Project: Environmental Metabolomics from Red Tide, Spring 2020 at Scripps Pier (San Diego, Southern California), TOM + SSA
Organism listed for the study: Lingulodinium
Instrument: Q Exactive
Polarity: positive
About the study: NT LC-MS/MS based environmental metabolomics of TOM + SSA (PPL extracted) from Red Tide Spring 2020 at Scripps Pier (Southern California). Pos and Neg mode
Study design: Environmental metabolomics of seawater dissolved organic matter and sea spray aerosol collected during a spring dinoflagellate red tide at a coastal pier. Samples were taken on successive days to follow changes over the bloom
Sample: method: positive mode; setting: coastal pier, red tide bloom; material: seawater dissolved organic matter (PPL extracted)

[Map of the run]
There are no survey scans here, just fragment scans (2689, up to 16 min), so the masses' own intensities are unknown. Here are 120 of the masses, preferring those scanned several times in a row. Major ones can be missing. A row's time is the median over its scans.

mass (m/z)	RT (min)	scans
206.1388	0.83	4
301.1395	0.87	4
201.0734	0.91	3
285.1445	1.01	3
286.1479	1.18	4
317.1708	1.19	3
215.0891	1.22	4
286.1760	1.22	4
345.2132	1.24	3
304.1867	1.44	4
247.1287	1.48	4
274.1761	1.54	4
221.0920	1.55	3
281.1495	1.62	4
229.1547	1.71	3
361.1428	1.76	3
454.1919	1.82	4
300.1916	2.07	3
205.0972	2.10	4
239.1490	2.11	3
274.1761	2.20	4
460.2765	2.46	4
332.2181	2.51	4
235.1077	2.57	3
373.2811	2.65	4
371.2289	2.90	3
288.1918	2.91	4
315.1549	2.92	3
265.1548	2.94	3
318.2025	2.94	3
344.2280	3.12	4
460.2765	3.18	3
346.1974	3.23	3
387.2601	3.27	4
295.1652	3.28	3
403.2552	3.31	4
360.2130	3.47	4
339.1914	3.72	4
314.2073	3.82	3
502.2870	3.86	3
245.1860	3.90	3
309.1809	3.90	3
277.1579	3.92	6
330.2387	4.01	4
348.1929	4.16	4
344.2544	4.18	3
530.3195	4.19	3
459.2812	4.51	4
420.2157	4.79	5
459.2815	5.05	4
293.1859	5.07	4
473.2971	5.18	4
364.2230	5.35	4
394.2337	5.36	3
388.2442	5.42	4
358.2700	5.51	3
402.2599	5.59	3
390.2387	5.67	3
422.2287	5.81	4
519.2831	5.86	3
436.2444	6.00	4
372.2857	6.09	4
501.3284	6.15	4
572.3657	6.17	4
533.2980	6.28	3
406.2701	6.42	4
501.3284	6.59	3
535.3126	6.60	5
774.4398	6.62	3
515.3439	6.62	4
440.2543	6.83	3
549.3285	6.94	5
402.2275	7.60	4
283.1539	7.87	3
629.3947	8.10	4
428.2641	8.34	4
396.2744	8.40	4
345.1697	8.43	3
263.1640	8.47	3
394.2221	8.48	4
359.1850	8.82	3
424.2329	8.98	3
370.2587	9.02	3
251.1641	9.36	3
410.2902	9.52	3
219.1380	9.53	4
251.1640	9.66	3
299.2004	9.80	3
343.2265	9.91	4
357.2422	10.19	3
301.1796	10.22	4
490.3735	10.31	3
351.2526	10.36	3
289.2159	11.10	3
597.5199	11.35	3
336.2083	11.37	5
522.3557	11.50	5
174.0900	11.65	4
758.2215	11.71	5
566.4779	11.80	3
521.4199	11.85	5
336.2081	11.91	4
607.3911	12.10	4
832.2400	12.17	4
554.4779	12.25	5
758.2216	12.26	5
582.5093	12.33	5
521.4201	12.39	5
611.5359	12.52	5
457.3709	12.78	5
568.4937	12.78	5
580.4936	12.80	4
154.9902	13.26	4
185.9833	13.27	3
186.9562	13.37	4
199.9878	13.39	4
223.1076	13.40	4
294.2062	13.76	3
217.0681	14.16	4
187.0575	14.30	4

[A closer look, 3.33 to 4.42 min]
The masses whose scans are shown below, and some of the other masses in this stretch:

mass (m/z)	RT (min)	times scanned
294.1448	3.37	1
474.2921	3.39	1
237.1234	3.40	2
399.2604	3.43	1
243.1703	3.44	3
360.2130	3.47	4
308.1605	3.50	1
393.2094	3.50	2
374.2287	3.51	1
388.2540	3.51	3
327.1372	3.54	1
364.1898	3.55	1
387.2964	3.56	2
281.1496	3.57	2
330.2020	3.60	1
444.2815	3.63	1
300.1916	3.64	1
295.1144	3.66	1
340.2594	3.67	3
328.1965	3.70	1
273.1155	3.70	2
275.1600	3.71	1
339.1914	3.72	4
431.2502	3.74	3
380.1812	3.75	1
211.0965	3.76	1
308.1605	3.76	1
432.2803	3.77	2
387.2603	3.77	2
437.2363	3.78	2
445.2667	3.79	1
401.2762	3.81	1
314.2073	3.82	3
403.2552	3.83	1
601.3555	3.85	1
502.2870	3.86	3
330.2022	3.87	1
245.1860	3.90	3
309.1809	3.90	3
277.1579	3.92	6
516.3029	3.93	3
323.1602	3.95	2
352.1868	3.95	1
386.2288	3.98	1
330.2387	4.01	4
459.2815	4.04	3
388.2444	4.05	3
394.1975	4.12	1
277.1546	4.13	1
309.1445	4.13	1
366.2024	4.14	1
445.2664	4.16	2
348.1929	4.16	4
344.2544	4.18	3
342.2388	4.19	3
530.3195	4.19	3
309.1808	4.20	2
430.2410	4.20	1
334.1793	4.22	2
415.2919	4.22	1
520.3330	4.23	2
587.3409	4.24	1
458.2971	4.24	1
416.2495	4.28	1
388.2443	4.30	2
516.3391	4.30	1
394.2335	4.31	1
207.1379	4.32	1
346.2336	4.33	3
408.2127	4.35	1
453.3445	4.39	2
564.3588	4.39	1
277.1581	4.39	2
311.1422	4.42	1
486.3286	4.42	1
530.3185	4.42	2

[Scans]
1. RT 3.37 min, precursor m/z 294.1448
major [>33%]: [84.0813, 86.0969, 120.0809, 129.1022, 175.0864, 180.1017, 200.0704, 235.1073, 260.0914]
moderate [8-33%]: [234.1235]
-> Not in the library, but it fragments like asparaginyl-phenylalanine (NC(=O)CC(N)C(=O)NC(Cc1ccccc1)C(=O)O) offset by +14.0157 = +CH2. 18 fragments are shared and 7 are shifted. Ion C14H20N3O4+, neutral C14H19N3O4. Treat the relationship as a lead only.
Annotated peaks:
  m/z 235.1073 C12H15N2O3+
  m/z 234.1235 C12H16N3O2+
  m/z 200.0704 C12H10NO2+
  m/z 180.1017 C10H14NO2+
  m/z 175.0864 C10H11N2O+
  m/z 86.0969 C5H12N+
  m/z 84.0813 C5H10N+

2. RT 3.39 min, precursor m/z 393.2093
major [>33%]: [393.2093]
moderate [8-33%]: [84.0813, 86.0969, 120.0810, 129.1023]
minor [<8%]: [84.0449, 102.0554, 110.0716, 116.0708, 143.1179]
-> Best formula C14H28N6O7 as [M+H]+; not identified further.
Annotated peaks:
  m/z 393.2093 precursor
  m/z 143.1179 C7H15N2O+
  m/z 129.1023 C6H13N2O+
  m/z 116.0708 C5H10NO2+
  m/z 110.0716 C5H8N3+
  m/z 102.0554 C4H8NO2+
  m/z 86.0969 C5H12N+
  m/z 84.0813 C5H10N+
  m/z 84.0449 C4H6NO+

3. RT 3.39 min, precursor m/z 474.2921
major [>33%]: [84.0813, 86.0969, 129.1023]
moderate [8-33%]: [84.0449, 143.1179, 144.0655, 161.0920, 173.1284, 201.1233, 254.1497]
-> Ion C21H40N5O7+, likely [M+H]+ of C21H39N5O7; structure open. A better scan would help confirm this.
Annotated peaks:
  m/z 254.1497 C12H20N3O3+
  m/z 201.1233 C9H17N2O3+
  m/z 173.1284 C8H17N2O2+
  m/z 161.0920 C6H13N2O3+
  m/z 144.0655 C6H10NO3+
  m/z 143.1179 C7H15N2O+
  m/z 129.1023 C6H13N2O+
  m/z 86.0969 C5H12N+
  m/z 84.0813 C5H10N+
  m/z 84.0449 C4H6NO+

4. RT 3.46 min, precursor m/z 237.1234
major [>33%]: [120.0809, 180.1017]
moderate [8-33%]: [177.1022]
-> Likely methyl (2S)-2-[(2-aminoacetyl)amino]-3-phenylpropanoate, COC(=O)C(Cc1ccccc1)NC(=O)CN or a close isomer (C12H16N2O3, [M+H]+). Likely class: Carboxylic acids and derivatives.
Annotated peaks:
  m/z 180.1017 C10H14NO2+
  m/z 177.1022 C10H13N2O+

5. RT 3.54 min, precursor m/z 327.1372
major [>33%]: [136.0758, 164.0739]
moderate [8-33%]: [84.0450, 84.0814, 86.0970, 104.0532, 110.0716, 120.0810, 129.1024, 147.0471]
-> Ion C15H23N2O4S+, likely [M+H]+ of C15H22N2O4S; structure open. Likely class: Carboxylic acids and derivatives.
Annotated peaks:
  m/z 164.0739 C6H14NO2S+
  m/z 147.0471 C6H11O2S+
  m/z 136.0758 C8H10NO+
  m/z 129.1024 C6H13N2O+
  m/z 104.0532 C4H10NS+
  m/z 86.0970 C5H12N+
  m/z 84.0814 C5H10N+
  m/z 84.0450 C4H6NO+
Ranked candidates for C15H22N2O4S [M+H]+:
  COC(=O)C(CCSC)NC(=O)C(N)Cc1ccc(O)cc1 (in silico) (0.22)
  none of these (0.78)

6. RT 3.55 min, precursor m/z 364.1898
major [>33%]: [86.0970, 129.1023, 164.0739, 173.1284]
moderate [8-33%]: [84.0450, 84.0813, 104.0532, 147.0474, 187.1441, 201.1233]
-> Ion C15H30N3O5S+, likely [M+H]+ of C15H29N3O5S; structure open.
Annotated peaks:
  m/z 201.1233 C9H17N2O3+
  m/z 187.1441 C9H19N2O2+
  m/z 173.1284 C8H17N2O2+
  m/z 164.0739 C6H14NO2S+
  m/z 147.0474 C6H11O2S+
  m/z 129.1023 C6H13N2O+
  m/z 104.0532 C4H10NS+
  m/z 86.0970 C5H12N+
  m/z 84.0813 C5H10N+
  m/z 84.0450 C4H6NO+

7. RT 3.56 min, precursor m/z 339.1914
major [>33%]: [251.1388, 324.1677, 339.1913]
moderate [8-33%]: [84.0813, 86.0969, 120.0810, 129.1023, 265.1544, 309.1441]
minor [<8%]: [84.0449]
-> Ion formula probably C17H27N2O5+. A better scan would help confirm this.
Annotated peaks:
  m/z 339.1913 precursor
  m/z 324.1677 C16H24N2O5+•
  m/z 309.1441 C15H21N2O5+
  m/z 265.1544 C14H21N2O3+
  m/z 251.1388 C13H19N2O3+
  m/z 129.1023 C6H13N2O+
  m/z 86.0969 C5H12N+
  m/z 84.0813 C5H10N+
  m/z 84.0449 C4H6NO+

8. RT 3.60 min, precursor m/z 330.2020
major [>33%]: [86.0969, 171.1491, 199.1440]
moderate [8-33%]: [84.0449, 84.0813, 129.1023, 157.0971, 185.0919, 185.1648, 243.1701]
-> Ion C15H28N3O5+, likely [M+H]+ of C15H27N3O5; structure open.
Annotated peaks:
  m/z 243.1701 C12H23N2O3+
  m/z 199.1440 C10H19N2O2+
  m/z 185.1648 C10H21N2O+
  m/z 185.0919 C8H13N2O3+
  m/z 171.1491 C9H19N2O+
  m/z 157.0971 C7H13N2O2+
  m/z 129.1023 C6H13N2O+
  m/z 86.0969 C5H12N+
  m/z 84.0813 C5H10N+
  m/z 84.0449 C4H6NO+

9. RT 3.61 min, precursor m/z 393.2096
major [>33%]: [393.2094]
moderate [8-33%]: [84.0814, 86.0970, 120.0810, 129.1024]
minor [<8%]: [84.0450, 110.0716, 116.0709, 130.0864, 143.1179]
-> Ranked ion formulas (unconfirmed): C14H29N6O7+, score 0.15. Small ions: 143.1179 C7H15N2O+, 130.0864 C6H12NO2+, 129.1024 C6H13N2O+, 116.0709 C5H10NO2+, 110.0716 C5H8N3+, 86.0970 C5H12N+, 84.0814 C5H10N+, 84.0450 C4H6NO+. Often a marker: 110.0716 (histidine immonium), 86.0970 (leucine or isoleucine immonium), 84.0814 (lysine or pipecolate immonium); isomers are possible.

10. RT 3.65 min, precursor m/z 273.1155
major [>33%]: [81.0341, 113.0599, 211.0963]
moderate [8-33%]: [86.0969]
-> Small ions: 113.0599 C6H9O2+, 81.0341 C5H5O+.

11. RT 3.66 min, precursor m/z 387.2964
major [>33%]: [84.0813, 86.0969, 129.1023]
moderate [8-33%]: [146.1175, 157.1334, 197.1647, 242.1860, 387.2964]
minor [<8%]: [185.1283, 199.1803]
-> Ion C19H39N4O4+, likely [M+H]+ of C19H38N4O4; structure open. Likely class: Polypeptides.
Annotated peaks:
  m/z 387.2964 precursor
  m/z 242.1860 C12H24N3O2+
  m/z 199.1803 C11H23N2O+
  m/z 197.1647 C11H21N2O+
  m/z 185.1283 C9H17N2O2+
  m/z 157.1334 C8H17N2O+
  m/z 146.1175 C7H16NO2+
  m/z 129.1023 C6H13N2O+
  m/z 86.0969 C5H12N+
  m/z 84.0813 C5H10N+

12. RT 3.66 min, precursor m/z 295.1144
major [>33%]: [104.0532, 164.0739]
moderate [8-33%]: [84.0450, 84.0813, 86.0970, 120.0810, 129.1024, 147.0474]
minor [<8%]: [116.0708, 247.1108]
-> Ion C11H23N2O3S2+, likely [M+H]+ of C11H22N2O3S2; structure open. Likely class: Carboxylic acids and derivatives.
Annotated peaks:
  m/z 247.1108 C10H19N2O3S+
  m/z 164.0739 C6H14NO2S+
  m/z 147.0474 C6H11O2S+
  m/z 129.1024 C6H13N2O+
  m/z 116.0708 C5H10NO2+
  m/z 104.0532 C4H10NS+
  m/z 86.0970 C5H12N+
  m/z 84.0813 C5H10N+
  m/z 84.0450 C4H6NO+
Ranked candidates for C11H22N2O3S2 [M+H]+:
  COC(=O)C(CCSC)NC(=O)C(N)CCSC (in silico) (0.19)
  none of these (0.81)

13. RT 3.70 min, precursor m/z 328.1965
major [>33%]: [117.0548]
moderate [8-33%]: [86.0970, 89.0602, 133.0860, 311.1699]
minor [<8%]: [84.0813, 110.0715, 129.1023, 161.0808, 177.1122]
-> Ion formula C13H30NO8+; adduct and structure open. Likely class: Carboxylic acids and derivatives.
Annotated peaks:
  m/z 311.1699 C13H27O8+
  m/z 177.1122 C8H17O4+
  m/z 161.0808 C7H13O4+
  m/z 133.0860 C6H13O3+
  m/z 117.0548 C5H9O3+
  m/z 89.0602 C4H9O2+

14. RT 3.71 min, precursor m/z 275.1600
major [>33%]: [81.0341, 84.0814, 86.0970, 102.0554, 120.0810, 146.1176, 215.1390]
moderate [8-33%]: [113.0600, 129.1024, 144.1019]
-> Ion C12H23N2O5+, likely [M+H]+ of C12H22N2O5; structure open. Likely class: Carboxylic acids and derivatives.
Annotated peaks:
  m/z 215.1390 C10H19N2O3+
  m/z 146.1176 C7H16NO2+
  m/z 144.1019 C7H14NO2+
  m/z 129.1024 C6H13N2O+
  m/z 113.0600 C6H9O2+
  m/z 102.0554 C4H8NO2+
  m/z 86.0970 C5H12N+
  m/z 84.0814 C5H10N+
  m/z 81.0341 C5H5O+

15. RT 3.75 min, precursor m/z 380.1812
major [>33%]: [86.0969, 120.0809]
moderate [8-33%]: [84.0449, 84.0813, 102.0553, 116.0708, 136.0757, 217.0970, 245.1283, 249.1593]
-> Ion C18H26N3O6+, likely [M+H]+ of C18H25N3O6; structure open.
Annotated peaks:
  m/z 249.1593 C14H21N2O2+
  m/z 245.1283 C14H17N2O2+
  m/z 217.0970 C12H13N2O2+
  m/z 136.0757 C8H10NO+
  m/z 116.0708 C5H10NO2+
  m/z 102.0553 C4H8NO2+
  m/z 86.0969 C5H12N+
  m/z 84.0813 C5H10N+
  m/z 84.0449 C4H6NO+

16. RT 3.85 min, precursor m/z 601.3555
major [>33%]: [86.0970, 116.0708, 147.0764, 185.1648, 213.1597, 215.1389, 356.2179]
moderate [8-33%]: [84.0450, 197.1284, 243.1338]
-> Ion C27H49N6O9+, likely [M+H]+ of C27H48N6O9; structure open.
Annotated peaks:
  m/z 356.2179 C17H30N3O5+
  m/z 243.1338 C11H19N2O4+
  m/z 215.1389 C10H19N2O3+
  m/z 213.1597 C11H21N2O2+
  m/z 197.1284 C10H17N2O2+
  m/z 185.1648 C10H21N2O+
  m/z 147.0764 C5H11N2O3+
  m/z 116.0708 C5H10NO2+
  m/z 86.0970 C5H12N+
  m/z 84.0450 C4H6NO+

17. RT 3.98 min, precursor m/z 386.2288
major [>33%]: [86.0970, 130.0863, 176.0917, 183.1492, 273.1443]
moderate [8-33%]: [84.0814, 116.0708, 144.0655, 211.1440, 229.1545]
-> Ion C18H32N3O6+, likely [M+H]+ of C18H31N3O6; structure open.
Annotated peaks:
  m/z 273.1443 C12H21N2O5+
  m/z 229.1545 C11H21N2O3+
  m/z 211.1440 C11H19N2O2+
  m/z 183.1492 C10H19N2O+
  m/z 176.0917 C7H14NO4+
  m/z 144.0655 C6H10NO3+
  m/z 130.0863 C6H12NO2+
  m/z 116.0708 C5H10NO2+
  m/z 86.0970 C5H12N+
  m/z 84.0814 C5H10N+

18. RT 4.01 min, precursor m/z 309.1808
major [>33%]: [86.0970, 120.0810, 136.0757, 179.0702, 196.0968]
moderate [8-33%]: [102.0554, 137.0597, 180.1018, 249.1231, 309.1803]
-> Ion C16H25N2O4+, likely [M+H]+ of C16H24N2O4; structure open. Likely class: Carboxylic acids and derivatives.
Annotated peaks:
  m/z 309.1803 precursor
  m/z 249.1231 C13H17N2O3+
  m/z 196.0968 C10H14NO3+
  m/z 180.1018 C10H14NO2+
  m/z 179.0702 C10H11O3+
  m/z 137.0597 C8H9O2+
  m/z 136.0757 C8H10NO+
  m/z 102.0554 C4H8NO2+
  m/z 86.0970 C5H12N+

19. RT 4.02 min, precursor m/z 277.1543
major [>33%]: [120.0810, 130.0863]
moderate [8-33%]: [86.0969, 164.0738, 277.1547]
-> Ion C15H21N2O3+, likely [M+H]+ of C15H20N2O3; structure open. Likely class: Carboxylic acids and derivatives.
Annotated peaks:
  m/z 277.1547 precursor
  m/z 130.0863 C6H12NO2+
  m/z 86.0969 C5H12N+
Ranked candidates for C15H20N2O3 [M+H]+:
  COC(=O)C1CCCN1C(=O)C(N)Cc1ccccc1 (in silico) (0.14)
  none of these (0.86)

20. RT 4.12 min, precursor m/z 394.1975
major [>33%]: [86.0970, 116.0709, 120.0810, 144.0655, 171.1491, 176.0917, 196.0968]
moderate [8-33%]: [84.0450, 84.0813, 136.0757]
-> Ion C19H28N3O6+, likely [M+H]+ of C19H27N3O6; structure open.
Annotated peaks:
  m/z 196.0968 C10H14NO3+
  m/z 176.0917 C7H14NO4+
  m/z 171.1491 C9H19N2O+
  m/z 144.0655 C6H10NO3+
  m/z 136.0757 C8H10NO+
  m/z 116.0709 C5H10NO2+
  m/z 86.0970 C5H12N+
  m/z 84.0813 C5H10N+
  m/z 84.0450 C4H6NO+

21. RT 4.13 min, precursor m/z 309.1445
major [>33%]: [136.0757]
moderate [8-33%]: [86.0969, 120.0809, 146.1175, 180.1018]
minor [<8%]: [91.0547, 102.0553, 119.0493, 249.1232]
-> Ion C15H21N2O5+, likely [M+H]+ of C15H20N2O5; structure open. Likely class: Carboxylic acids and derivatives.
Annotated peaks:
  m/z 249.1232 C13H17N2O3+
  m/z 180.1018 C10H14NO2+
  m/z 146.1175 C7H16NO2+
  m/z 136.0757 C8H10NO+
  m/z 119.0493 C8H7O+
  m/z 102.0553 C4H8NO2+
  m/z 91.0547 C7H7+
  m/z 86.0969 C5H12N+
Ranked candidates for C15H20N2O5 [M+H]+:
  COC(=O)CC(N)C(=O)NC(Cc1ccccc1)C(=O)OC (0.10)
  none of these (0.90)

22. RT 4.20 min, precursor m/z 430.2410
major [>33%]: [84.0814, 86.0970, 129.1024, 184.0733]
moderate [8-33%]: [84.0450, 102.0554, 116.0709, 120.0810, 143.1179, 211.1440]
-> Small ions: 143.1179 C7H15N2O+, 129.1024 C6H13N2O+, 116.0709 C5H10NO2+, 102.0554 C4H8NO2+, 86.0970 C5H12N+, 84.0814 C5H10N+, 84.0450 C4H6NO+. Often a marker: 84.0814 (lysine or pipecolate immonium), 84.0450 (glutamate or glutamine fragment); isomers are possible.

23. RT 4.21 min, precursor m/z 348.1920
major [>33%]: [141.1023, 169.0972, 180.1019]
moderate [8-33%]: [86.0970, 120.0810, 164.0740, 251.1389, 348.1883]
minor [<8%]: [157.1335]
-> Ion C18H26N3O4+, likely [M+H]+ of C18H25N3O4; structure open. Likely class: Carboxylic acids and derivatives.
Annotated peaks:
  m/z 348.1883 precursor
  m/z 251.1389 C13H19N2O3+
  m/z 180.1019 C10H14NO2+
  m/z 169.0972 C8H13N2O2+
  m/z 157.1335 C8H17N2O+
  m/z 141.1023 C7H13N2O+
  m/z 86.0970 C5H12N+
Ranked candidates for C18H25N3O4 [M+H]+:
  COC(=O)C(Cc1ccccc1)NC(=O)C(C)NC(=O)C1CCCN1 (in silico) (0.19)
  none of these (0.81)

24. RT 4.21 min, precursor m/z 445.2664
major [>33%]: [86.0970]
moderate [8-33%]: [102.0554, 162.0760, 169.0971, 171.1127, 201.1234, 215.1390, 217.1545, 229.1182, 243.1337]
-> Ion C20H37N4O7+, likely [M+H]+ of C20H36N4O7; structure open.
Annotated peaks:
  m/z 243.1337 C11H19N2O4+
  m/z 229.1182 C10H17N2O4+
  m/z 217.1545 C10H21N2O3+
  m/z 215.1390 C10H19N2O3+
  m/z 201.1234 C9H17N2O3+
  m/z 171.1127 C8H15N2O2+
  m/z 169.0971 C8H13N2O2+
  m/z 162.0760 C6H12NO4+
  m/z 102.0554 C4H8NO2+
  m/z 86.0970 C5H12N+

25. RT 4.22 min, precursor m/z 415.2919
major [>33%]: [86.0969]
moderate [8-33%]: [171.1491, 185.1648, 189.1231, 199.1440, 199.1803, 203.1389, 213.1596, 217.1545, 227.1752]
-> Ion C20H39N4O5+, likely [M+H]+ of C20H38N4O5; structure open.
Annotated peaks:
  m/z 227.1752 C12H23N2O2+
  m/z 217.1545 C10H21N2O3+
  m/z 213.1596 C11H21N2O2+
  m/z 203.1389 C9H19N2O3+
  m/z 199.1803 C11H23N2O+
  m/z 199.1440 C10H19N2O2+
  m/z 189.1231 C8H17N2O3+
  m/z 185.1648 C10H21N2O+
  m/z 171.1491 C9H19N2O+
  m/z 86.0969 C5H12N+

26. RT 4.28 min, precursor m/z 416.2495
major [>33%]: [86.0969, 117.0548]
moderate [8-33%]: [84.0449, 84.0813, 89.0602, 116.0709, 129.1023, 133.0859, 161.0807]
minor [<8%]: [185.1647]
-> Ion formula C17H38NO10+; adduct and structure open. Likely class: Carboxylic acids and derivatives.
Annotated peaks:
  m/z 161.0807 C7H13O4+
  m/z 133.0859 C6H13O3+
  m/z 117.0548 C5H9O3+
  m/z 89.0602 C4H9O2+

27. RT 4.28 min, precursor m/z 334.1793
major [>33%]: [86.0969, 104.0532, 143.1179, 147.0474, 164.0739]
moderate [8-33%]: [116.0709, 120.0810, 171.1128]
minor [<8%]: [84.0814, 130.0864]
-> Ion C14H28N3O4S+, likely [M+H]+ of C14H27N3O4S; structure open.
Annotated peaks:
  m/z 171.1128 C8H15N2O2+
  m/z 164.0739 C6H14NO2S+
  m/z 147.0474 C6H11O2S+
  m/z 143.1179 C7H15N2O+
  m/z 130.0864 C6H12NO2+
  m/z 116.0709 C5H10NO2+
  m/z 104.0532 C4H10NS+
  m/z 86.0969 C5H12N+
  m/z 84.0814 C5H10N+

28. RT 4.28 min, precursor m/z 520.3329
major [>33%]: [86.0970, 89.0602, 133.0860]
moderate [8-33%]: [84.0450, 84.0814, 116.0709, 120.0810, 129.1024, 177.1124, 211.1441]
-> Ion formula C22H50NO12+; adduct and structure open. Likely class: Organooxygen compounds.
Annotated peaks:
  m/z 177.1124 C8H17O4+
  m/z 133.0860 C6H13O3+
  m/z 89.0602 C4H9O2+

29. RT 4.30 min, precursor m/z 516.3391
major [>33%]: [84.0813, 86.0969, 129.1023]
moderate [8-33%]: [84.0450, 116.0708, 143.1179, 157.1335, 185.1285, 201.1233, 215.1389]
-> Ion C24H46N5O7+, likely [M+H]+ of C24H45N5O7; structure open. A better scan would help confirm this.
Annotated peaks:
  m/z 215.1389 C10H19N2O3+
  m/z 201.1233 C9H17N2O3+
  m/z 185.1285 C9H17N2O2+
  m/z 157.1335 C8H17N2O+
  m/z 143.1179 C7H15N2O+
  m/z 129.1023 C6H13N2O+
  m/z 116.0708 C5H10NO2+
  m/z 86.0969 C5H12N+
  m/z 84.0813 C5H10N+
  m/z 84.0450 C4H6NO+

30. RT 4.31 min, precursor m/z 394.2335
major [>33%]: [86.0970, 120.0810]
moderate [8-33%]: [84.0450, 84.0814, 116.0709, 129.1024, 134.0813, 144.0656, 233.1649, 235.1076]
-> Ion C20H32N3O5+, likely [M+H]+ of C20H31N3O5; structure open.
Annotated peaks:
  m/z 235.1076 C12H15N2O3+
  m/z 233.1649 C14H21N2O+
  m/z 144.0656 C6H10NO3+
  m/z 134.0813 C5H12NO3+
  m/z 129.1024 C6H13N2O+
  m/z 116.0709 C5H10NO2+
  m/z 86.0970 C5H12N+
  m/z 84.0814 C5H10N+
  m/z 84.0450 C4H6NO+

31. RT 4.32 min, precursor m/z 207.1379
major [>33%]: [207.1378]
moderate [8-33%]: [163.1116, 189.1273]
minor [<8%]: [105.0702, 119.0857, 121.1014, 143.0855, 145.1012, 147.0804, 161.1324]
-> Ion formula C13H19O2+; adduct and structure open.
Annotated peaks:
  m/z 207.1378 precursor
  m/z 189.1273 C13H17O+
  m/z 163.1116 C11H15O+
  m/z 161.1324 C12H17+
  m/z 147.0804 C10H11O+
  m/z 145.1012 C11H13+
  m/z 143.0855 C11H11+
  m/z 121.1014 C9H13+
  m/z 119.0857 C9H11+
  m/z 105.0702 C8H9+

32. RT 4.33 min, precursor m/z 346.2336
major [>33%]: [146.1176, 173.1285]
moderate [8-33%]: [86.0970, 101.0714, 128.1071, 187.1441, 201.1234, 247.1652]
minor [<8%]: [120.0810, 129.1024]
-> Ion C16H32N3O5+, likely [M+H]+ of C16H31N3O5; structure open.
Annotated peaks:
  m/z 247.1652 C11H23N2O4+
  m/z 201.1234 C9H17N2O3+
  m/z 187.1441 C9H19N2O2+
  m/z 173.1285 C8H17N2O2+
  m/z 146.1176 C7H16NO2+
  m/z 129.1024 C6H13N2O+
  m/z 128.1071 C7H14NO+
  m/z 101.0714 C4H9N2O+
  m/z 86.0970 C5H12N+

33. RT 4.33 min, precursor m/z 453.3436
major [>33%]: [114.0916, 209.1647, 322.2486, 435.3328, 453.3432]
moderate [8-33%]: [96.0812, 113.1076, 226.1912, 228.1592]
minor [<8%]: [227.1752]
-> Ion formula C24H45N4O4+; adduct and structure open.
Annotated peaks:
  m/z 453.3432 precursor
  m/z 435.3328 C24H43N4O3+
  m/z 322.2486 C18H32N3O2+
  m/z 228.1592 C12H22NO3+
  m/z 227.1752 C12H23N2O2+
  m/z 226.1912 C12H24N3O+
  m/z 209.1647 C12H21N2O+
  m/z 114.0916 C6H12NO+
  m/z 113.1076 C6H13N2+
  m/z 96.0812 C6H10N+

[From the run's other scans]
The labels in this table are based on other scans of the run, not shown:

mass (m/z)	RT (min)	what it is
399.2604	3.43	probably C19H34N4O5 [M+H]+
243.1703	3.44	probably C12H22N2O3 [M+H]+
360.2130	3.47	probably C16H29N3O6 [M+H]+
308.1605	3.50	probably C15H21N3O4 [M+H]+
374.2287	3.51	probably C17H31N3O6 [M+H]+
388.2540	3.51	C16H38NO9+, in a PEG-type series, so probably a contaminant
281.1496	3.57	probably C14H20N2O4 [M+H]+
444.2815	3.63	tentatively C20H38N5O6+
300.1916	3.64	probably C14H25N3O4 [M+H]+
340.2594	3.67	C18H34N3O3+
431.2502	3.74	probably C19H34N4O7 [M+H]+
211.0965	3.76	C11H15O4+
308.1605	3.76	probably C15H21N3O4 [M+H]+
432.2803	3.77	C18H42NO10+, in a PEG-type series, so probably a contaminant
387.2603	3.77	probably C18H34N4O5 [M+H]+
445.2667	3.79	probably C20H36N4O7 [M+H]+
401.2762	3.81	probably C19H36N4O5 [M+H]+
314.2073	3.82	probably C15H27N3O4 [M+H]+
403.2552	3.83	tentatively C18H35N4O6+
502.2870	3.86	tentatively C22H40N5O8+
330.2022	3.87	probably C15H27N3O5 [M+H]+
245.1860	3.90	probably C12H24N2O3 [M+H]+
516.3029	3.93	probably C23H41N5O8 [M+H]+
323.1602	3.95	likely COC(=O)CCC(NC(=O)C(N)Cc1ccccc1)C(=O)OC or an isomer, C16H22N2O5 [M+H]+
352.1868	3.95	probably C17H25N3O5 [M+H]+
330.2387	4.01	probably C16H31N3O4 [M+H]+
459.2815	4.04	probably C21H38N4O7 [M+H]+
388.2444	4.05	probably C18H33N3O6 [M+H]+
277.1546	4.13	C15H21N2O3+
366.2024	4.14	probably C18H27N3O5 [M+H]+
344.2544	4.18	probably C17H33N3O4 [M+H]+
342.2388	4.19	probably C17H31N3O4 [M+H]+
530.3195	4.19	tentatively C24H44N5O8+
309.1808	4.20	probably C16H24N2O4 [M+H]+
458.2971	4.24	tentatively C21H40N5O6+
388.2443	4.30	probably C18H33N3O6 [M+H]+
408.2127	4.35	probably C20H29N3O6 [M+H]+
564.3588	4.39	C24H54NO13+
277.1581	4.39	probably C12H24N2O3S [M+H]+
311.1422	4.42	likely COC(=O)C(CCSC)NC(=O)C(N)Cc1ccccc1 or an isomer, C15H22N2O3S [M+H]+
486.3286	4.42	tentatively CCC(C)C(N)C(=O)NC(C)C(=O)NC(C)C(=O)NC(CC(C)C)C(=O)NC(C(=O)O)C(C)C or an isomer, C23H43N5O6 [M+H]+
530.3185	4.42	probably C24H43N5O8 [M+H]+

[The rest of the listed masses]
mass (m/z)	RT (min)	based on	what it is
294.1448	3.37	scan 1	C14H20N3O4+
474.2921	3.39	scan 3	probably C21H39N5O7 [M+H]+
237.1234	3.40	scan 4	likely methyl (2S)-2-[(2-aminoacetyl)amino]-3-phenylpropanoate or an isomer, C12H16N2O3 [M+H]+
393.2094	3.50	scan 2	probably C14H28N6O7 [M+H]+
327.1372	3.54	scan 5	probably C15H22N2O4S [M+H]+
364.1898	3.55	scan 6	probably C15H29N3O5S [M+H]+
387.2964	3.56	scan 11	probably C19H38N4O4 [M+H]+
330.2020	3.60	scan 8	probably C15H27N3O5 [M+H]+
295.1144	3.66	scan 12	probably C11H22N2O3S2 [M+H]+
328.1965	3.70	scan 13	C13H30NO8+
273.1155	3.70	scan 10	no label
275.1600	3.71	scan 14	probably C12H22N2O5 [M+H]+
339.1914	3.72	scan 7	tentatively C17H27N2O5+
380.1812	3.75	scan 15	probably C18H25N3O6 [M+H]+
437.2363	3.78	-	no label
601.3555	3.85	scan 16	probably C27H48N6O9 [M+H]+
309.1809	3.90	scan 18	probably C16H24N2O4 [M+H]+
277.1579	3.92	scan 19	probably C15H20N2O3 [M+H]+
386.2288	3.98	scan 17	probably C18H31N3O6 [M+H]+
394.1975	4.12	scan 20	probably C19H27N3O6 [M+H]+
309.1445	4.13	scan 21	probably C15H20N2O5 [M+H]+
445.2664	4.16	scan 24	probably C20H36N4O7 [M+H]+
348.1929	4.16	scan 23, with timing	probably [M+H-H2O]+ of the molecule that gives 366.2024 (C18H27N3O5)
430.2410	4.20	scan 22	no label
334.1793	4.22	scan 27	probably C14H27N3O4S [M+H]+
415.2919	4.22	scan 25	probably C20H38N4O5 [M+H]+
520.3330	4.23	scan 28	C22H50NO12+
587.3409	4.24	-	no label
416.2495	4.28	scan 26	C17H38NO10+
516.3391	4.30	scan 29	probably C24H45N5O7 [M+H]+
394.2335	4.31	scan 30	probably C20H31N3O5 [M+H]+
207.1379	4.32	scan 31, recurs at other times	C13H19O2+ (perhaps background, or a peak's tail)
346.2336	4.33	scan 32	probably C16H31N3O5 [M+H]+
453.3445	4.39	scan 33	C24H45N4O4+

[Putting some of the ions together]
- At 4.14 min, 2 masses probably come from one molecule, C18H27N3O5: 366.2024 [M+H]+ and 348.1929 [M+H-H2O]+.